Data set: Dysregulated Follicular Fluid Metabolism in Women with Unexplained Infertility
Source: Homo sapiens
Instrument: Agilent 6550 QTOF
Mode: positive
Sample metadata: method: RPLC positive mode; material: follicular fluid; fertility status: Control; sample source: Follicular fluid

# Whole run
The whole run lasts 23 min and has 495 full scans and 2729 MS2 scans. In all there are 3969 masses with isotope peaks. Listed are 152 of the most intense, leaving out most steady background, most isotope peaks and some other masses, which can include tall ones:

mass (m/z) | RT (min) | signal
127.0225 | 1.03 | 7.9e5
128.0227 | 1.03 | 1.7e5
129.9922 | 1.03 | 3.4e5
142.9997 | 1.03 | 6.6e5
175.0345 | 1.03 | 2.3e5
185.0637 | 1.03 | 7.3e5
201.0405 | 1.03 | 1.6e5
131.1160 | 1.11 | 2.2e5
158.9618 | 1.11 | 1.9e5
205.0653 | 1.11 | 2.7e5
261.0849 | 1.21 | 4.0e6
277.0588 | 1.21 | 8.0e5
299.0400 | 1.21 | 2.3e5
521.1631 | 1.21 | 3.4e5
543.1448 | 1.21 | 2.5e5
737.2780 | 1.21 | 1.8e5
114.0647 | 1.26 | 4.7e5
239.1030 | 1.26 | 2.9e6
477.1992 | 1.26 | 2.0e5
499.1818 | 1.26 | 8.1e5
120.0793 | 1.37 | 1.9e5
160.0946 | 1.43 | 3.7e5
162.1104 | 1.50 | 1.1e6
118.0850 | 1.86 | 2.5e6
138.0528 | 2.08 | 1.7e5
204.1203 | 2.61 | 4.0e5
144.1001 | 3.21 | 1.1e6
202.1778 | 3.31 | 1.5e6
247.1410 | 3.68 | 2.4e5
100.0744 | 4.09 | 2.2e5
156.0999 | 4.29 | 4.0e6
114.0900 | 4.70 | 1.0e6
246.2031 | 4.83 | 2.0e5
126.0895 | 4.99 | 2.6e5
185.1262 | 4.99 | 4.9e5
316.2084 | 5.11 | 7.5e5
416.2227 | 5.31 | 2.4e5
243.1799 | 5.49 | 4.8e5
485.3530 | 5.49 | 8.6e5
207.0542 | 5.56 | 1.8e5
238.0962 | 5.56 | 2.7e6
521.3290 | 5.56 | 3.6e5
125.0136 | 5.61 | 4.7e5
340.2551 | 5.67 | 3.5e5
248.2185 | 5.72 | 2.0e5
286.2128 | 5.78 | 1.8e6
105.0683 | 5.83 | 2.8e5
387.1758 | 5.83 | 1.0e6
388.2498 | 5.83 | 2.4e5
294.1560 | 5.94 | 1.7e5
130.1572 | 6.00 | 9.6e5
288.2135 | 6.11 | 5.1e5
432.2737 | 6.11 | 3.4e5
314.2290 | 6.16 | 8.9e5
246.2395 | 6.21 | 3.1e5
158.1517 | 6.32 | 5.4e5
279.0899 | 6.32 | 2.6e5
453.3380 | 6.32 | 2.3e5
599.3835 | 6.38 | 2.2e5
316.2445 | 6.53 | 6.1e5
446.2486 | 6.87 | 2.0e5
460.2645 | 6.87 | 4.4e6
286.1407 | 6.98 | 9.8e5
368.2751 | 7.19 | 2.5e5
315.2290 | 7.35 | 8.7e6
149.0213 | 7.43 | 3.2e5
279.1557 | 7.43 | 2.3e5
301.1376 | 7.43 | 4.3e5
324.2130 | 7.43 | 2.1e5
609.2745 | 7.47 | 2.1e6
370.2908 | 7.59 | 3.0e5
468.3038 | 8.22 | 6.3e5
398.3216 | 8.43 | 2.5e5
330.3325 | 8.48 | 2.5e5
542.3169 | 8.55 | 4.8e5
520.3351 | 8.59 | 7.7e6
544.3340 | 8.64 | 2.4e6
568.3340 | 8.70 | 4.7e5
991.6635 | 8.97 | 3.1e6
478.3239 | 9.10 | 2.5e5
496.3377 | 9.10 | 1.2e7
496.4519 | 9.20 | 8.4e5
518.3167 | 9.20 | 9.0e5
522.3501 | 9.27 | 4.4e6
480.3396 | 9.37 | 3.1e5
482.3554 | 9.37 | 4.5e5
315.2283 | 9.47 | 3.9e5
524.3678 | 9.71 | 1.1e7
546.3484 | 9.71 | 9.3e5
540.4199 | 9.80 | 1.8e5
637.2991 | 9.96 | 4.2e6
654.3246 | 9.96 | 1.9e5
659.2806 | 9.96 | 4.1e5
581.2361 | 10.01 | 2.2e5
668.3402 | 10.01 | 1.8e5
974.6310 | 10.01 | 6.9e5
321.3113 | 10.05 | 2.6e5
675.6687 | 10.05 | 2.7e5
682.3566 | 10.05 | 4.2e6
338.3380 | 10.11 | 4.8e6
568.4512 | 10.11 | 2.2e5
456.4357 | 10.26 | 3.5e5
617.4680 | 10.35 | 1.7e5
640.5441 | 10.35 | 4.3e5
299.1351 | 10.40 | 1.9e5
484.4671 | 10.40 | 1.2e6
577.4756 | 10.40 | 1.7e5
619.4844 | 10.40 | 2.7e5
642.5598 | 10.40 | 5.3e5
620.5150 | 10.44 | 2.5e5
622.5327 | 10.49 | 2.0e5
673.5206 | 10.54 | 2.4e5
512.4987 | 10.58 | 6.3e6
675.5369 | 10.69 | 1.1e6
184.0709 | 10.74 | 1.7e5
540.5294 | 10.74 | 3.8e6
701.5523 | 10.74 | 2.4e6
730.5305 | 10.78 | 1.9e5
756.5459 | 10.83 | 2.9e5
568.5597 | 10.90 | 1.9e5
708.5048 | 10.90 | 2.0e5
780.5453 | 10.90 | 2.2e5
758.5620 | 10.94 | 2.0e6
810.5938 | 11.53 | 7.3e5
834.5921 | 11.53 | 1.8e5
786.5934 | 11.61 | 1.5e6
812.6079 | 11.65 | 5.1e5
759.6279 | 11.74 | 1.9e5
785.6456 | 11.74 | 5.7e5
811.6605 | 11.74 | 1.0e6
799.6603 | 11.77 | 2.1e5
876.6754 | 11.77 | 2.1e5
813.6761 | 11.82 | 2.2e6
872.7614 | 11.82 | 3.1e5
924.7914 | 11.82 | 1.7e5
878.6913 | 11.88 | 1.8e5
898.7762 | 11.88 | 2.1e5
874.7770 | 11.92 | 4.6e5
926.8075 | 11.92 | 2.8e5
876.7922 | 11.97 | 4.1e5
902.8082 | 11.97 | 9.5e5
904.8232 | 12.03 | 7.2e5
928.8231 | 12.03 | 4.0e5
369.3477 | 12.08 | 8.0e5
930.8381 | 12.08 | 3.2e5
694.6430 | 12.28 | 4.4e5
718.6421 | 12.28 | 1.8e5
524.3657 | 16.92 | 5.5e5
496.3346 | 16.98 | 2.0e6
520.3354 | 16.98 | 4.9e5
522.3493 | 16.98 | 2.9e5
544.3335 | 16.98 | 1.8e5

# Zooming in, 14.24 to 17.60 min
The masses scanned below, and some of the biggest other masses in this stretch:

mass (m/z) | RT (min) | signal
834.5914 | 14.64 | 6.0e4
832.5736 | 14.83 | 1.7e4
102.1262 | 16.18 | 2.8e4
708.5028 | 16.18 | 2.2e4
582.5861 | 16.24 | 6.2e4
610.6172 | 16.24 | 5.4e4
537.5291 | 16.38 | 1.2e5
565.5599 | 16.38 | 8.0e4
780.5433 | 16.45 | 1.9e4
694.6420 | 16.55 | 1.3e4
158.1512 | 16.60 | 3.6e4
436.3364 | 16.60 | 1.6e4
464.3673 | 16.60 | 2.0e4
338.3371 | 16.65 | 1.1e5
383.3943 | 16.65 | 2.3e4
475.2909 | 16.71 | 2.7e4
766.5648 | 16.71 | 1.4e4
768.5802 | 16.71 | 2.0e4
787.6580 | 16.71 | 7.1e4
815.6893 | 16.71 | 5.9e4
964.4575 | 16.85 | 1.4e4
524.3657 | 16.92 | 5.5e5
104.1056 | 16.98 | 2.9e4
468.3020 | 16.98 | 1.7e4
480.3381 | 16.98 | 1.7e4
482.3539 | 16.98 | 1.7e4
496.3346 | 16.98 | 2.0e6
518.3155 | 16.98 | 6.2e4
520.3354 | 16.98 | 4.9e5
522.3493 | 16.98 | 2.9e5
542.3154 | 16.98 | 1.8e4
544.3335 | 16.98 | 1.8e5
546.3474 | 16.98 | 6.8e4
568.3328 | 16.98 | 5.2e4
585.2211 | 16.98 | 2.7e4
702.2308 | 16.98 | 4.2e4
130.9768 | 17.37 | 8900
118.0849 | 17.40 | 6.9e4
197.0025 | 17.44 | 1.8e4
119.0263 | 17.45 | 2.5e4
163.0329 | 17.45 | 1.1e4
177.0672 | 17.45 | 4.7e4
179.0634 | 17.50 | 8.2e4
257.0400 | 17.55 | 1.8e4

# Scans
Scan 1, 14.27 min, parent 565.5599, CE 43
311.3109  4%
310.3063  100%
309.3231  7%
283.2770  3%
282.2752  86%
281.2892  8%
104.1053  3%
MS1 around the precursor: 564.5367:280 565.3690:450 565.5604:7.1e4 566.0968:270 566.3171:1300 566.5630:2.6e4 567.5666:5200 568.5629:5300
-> Peaks explained: 310.3063 C20H40NO+, 282.2752 C18H36NO+. [M+H]+ of C36H72N2O2; probably N-[2-(hexadecanoylamino)ethyl]octadecanamide, CCCCCCCCCCCCCCCCCC(=O)NCCNC(=O)CCCCCCCCCCCCCCC or a near isomer. Estimated probability 0.73. Class: Fatty Acyls.

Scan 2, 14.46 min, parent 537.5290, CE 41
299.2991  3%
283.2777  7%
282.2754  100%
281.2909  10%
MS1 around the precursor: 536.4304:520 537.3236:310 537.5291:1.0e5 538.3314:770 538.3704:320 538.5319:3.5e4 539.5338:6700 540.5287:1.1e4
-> [M+H]+ of C34H68N2O2; a weak lead is N-[2-(hexadecanoylamino)ethyl]hexadecanamide, CCCCCCCCCCCCCCCC(=O)NCCNC(=O)CCCCCCCCCCCCCCC or something close to it. Estimated probability 0.68. Class: Fatty Acyls.

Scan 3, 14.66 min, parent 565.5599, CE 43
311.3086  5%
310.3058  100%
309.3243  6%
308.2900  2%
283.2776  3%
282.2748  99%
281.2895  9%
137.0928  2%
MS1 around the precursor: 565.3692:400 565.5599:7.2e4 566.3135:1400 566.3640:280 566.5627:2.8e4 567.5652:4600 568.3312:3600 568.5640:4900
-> Tentative composition C36H73N2O2+. The call may need more than this one scan. Some main peaks are unassigned, so the spectrum may be mixed.

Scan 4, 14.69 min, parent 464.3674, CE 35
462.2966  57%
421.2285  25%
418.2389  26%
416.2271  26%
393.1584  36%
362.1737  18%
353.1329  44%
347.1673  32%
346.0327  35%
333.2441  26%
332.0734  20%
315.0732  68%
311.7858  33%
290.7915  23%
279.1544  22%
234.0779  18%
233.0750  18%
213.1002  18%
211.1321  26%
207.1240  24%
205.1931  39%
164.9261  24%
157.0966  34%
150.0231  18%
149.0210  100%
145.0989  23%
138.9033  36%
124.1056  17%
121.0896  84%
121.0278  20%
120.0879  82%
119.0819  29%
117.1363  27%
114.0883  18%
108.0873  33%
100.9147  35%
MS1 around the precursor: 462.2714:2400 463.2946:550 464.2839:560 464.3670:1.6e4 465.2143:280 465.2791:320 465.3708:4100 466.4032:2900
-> Tentative composition C28H50NO4+. This scan alone may not settle the call. Some main peaks are unassigned, so the spectrum may be mixed.

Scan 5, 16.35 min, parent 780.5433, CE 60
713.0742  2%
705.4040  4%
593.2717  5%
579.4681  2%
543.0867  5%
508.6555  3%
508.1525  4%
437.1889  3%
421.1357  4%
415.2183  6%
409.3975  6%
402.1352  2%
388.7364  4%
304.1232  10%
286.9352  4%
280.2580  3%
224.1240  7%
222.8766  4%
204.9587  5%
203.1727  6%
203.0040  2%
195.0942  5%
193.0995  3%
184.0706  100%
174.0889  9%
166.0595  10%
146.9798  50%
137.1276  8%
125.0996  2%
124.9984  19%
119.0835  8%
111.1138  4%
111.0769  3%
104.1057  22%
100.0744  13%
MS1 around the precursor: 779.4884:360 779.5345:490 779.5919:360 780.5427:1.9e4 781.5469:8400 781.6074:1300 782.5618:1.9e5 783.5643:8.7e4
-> The ion is C42H80NNaO8P+. Estimated probability 0.97. Class: Glycerophospholipids. Another ion of the same compound would help confirm this.

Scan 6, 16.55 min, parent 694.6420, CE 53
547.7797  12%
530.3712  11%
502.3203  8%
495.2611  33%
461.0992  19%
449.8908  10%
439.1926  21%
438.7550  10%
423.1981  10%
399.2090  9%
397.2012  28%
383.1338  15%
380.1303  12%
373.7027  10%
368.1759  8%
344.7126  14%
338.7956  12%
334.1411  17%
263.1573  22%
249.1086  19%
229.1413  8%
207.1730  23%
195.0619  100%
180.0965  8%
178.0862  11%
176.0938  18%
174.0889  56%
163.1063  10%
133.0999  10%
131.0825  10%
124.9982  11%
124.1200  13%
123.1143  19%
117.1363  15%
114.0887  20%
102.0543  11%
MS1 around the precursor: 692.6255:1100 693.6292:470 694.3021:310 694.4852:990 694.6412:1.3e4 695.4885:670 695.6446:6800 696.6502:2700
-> Small ions: 163.1063 C6H15N2O3+, 133.0999 C10H13+, 102.0543 C4H8NO2+.

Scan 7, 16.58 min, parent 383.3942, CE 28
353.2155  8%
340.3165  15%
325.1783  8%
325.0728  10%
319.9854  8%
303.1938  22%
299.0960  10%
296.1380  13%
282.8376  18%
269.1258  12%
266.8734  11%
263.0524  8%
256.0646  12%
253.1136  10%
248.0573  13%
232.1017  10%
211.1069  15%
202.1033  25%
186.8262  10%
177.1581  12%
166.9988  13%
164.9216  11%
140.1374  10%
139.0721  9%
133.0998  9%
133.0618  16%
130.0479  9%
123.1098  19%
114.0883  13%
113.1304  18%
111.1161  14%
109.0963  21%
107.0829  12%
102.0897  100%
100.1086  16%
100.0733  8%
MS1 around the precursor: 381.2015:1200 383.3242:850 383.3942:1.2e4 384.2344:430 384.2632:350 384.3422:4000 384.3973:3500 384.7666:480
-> Small ions: 133.0998 C10H13+, 130.0479 C5H8NO3+, 111.1161 C8H15+.

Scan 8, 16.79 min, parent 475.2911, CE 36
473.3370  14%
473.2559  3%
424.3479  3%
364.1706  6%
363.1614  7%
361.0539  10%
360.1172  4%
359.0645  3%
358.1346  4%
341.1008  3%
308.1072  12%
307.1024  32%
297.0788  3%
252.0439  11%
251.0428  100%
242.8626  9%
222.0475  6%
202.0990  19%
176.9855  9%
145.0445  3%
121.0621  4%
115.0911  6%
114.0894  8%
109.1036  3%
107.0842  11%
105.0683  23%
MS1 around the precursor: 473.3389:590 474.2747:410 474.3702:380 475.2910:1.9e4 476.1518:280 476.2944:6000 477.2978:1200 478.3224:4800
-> Small ions: 107.0842 C8H11+, 105.0683 C8H9+.

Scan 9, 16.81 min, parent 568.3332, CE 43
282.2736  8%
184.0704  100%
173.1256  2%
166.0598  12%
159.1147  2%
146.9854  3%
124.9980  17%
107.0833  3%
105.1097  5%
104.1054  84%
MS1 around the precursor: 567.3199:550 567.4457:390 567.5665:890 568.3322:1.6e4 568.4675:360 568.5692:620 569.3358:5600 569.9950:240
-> Assigned ions: 124.9980 C2H6O4P+, 104.1054 C5H14NO+. Likely formula C30H50NO7P ([M+H]+, ion C30H51NO7P+). Estimated probability 0.83. Class: Glycerophospholipids.

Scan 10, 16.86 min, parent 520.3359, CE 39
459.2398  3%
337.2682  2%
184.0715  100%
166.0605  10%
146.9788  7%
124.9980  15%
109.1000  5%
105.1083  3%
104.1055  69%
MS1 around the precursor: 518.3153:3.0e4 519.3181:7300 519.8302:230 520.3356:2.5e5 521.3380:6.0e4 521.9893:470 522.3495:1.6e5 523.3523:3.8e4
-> Fragments: 184.0715 C5H15NO4P+, 166.0605 C5H13NO3P+, 124.9980 C2H6O4P+, 109.1000 C8H13+, 104.1055 C5H14NO+. Likely formula C26H50NO7P ([M+H]+, ion C26H51NO7P+). Estimated probability 0.96. Class: Glycerophospholipids.

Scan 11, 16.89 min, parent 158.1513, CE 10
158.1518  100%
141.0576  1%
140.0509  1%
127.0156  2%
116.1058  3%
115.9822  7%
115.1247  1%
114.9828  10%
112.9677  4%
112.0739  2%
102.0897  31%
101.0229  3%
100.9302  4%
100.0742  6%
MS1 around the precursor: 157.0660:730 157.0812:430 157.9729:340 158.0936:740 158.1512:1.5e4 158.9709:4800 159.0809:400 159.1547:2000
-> Mass differences fit C4H8 to 102.0897.

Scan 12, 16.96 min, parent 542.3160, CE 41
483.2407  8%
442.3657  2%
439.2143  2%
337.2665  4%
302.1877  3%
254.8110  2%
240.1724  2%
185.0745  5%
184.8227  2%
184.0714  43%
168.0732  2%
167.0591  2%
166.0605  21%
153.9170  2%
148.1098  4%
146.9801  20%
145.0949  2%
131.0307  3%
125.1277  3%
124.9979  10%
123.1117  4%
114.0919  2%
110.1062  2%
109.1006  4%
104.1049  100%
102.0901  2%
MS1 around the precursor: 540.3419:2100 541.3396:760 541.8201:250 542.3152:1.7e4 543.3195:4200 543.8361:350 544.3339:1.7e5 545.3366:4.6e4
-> Elutes with scan 10, and together they fit one molecule, C26H50NO7P, as [M+H]+ there and [M+Na]+ here. So this ion is probably C26H50NNaO7P+.

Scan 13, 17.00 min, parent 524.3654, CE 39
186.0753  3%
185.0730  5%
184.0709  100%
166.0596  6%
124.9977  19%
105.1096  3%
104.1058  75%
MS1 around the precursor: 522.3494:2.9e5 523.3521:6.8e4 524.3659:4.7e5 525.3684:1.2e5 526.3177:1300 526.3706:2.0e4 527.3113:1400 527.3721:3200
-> Peaks explained: 184.0709 C5H15NO4P+, 104.1058 C5H14NO+. Lipid: LPC 18:0 (C26H54NO7P, [M+H]+).

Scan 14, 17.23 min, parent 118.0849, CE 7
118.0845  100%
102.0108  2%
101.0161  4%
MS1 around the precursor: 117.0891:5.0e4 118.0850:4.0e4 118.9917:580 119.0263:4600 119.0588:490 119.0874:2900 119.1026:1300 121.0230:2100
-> Tentative composition C5H12NO2+.

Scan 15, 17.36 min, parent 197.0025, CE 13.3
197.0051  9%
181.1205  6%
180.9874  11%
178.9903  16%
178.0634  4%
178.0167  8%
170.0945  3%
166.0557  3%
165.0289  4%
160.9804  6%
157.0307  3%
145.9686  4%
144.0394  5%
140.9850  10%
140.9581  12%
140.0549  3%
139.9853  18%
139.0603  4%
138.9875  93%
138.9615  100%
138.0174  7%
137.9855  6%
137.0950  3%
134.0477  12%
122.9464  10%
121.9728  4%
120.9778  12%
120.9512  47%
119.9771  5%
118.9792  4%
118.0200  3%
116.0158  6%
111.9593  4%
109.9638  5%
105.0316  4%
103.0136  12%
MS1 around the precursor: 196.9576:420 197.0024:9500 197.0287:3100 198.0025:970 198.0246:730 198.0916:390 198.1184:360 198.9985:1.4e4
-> Reads as inorganic or metal-containing ion. This scan alone may not settle the call. Estimated probability 0.78.

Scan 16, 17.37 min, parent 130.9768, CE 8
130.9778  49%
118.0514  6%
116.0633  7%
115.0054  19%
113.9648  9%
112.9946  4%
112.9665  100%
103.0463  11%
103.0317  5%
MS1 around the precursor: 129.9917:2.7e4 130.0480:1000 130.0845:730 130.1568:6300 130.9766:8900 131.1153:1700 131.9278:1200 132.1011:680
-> Reads as inorganic or metal-containing ion. Estimated probability 0.80.

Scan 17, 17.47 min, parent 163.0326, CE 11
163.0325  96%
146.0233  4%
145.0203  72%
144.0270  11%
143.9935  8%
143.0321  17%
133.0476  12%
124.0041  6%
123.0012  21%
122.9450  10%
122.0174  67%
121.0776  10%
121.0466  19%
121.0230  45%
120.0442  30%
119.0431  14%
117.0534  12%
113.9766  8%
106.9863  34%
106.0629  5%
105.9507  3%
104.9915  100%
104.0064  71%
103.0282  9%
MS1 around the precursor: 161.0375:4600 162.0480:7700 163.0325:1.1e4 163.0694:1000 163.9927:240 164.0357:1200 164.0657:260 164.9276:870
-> Mass differences fit C2H2O to 121.0230, CO2 to 119.0431.

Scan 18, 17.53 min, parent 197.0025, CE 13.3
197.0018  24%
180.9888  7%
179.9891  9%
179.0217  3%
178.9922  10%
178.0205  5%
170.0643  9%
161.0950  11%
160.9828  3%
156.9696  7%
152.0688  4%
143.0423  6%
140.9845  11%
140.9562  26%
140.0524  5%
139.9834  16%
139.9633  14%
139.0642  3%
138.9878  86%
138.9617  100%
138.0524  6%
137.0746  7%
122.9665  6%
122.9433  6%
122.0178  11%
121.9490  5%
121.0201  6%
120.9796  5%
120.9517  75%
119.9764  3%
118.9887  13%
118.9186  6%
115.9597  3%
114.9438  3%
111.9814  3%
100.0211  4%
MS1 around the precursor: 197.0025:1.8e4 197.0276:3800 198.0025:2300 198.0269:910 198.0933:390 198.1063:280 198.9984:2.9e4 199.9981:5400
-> Reads as inorganic or metal-containing ion. Estimated probability 0.80.

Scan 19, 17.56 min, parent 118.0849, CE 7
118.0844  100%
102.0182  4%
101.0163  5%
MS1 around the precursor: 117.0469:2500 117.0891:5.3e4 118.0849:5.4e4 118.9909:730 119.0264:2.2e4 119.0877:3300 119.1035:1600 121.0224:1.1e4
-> Tentative composition C5H12NO2+.

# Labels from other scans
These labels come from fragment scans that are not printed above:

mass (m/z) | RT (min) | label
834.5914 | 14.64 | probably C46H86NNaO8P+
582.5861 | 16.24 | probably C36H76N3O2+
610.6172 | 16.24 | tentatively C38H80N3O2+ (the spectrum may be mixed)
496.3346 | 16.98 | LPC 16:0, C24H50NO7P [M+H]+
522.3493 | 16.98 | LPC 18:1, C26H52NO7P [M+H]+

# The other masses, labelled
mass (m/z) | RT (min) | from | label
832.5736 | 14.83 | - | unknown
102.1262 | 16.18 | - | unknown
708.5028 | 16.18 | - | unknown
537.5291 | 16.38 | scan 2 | tentatively N-[2-(hexadecanoylamino)ethyl]hexadecanamide or an isomer, C34H68N2O2 [M+H]+, usually a lab contaminant
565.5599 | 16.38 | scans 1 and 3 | likely N-[2-(hexadecanoylamino)ethyl]octadecanamide or an isomer, C36H72N2O2 [M+H]+, usually a lab contaminant
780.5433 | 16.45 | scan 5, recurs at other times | probably C42H80NNaO8P+ (perhaps background, or a peak's tail)
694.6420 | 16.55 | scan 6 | unknown
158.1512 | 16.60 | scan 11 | unknown
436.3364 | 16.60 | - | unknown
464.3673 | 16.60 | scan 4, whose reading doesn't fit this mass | unknown
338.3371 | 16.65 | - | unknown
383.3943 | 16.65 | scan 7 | unknown
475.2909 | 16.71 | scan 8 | unknown
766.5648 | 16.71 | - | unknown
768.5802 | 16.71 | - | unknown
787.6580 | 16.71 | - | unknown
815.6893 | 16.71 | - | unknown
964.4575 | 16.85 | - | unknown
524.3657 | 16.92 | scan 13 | LPC 18:0, C26H54NO7P [M+H]+
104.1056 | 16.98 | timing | probably an in-source fragment of the molecule that gives 524.3657 (LPC 18:0)
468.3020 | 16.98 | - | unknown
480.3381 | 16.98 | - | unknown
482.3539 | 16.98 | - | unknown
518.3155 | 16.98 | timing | probably [M+Na]+ of the molecule that gives 496.3346 (LPC 16:0)
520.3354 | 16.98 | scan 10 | probably C26H50NO7P [M+H]+
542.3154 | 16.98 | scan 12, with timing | probably [M+Na]+ of the molecule that gives 520.3354 (C26H50NO7P)
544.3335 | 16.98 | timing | probably [M+Na]+ of the molecule that gives 522.3493 (LPC 18:1)
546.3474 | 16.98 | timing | probably [M+Na]+ of the molecule that gives 524.3657 (LPC 18:0)
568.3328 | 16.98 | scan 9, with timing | probably C30H50NO7P [M+H]+, though it may just be [M+2Na-H]+ of the molecule that gives 524.3657 (LPC 18:0)
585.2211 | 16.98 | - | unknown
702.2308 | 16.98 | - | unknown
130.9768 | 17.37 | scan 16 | probably an inorganic or metal-containing ion
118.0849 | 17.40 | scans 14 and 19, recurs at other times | tentatively C5H12NO2+ (perhaps background, or a peak's tail)
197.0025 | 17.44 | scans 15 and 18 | probably an inorganic or metal-containing ion
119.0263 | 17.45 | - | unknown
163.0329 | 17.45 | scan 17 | unknown
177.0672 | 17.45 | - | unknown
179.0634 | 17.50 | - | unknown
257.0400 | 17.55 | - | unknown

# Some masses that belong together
- At 16.92 min, 3 masses probably come from one molecule, LPC 18:0 (C26H54NO7P): 524.3657 [M+H]+, 546.3474 [M+Na]+ and 104.1056 fragment.
- At 16.98 min, 2 masses probably come from one molecule, LPC 16:0 (C24H50NO7P): 496.3346 [M+H]+ and 518.3155 [M+Na]+.
- At 16.98 min, 2 masses probably come from one molecule, LPC 18:1 (C26H52NO7P): 522.3493 [M+H]+ and 544.3335 [M+Na]+.
- At 16.98 min, 2 masses probably come from one molecule, C26H50NO7P: 520.3354 [M+H]+ and 542.3154 [M+Na]+.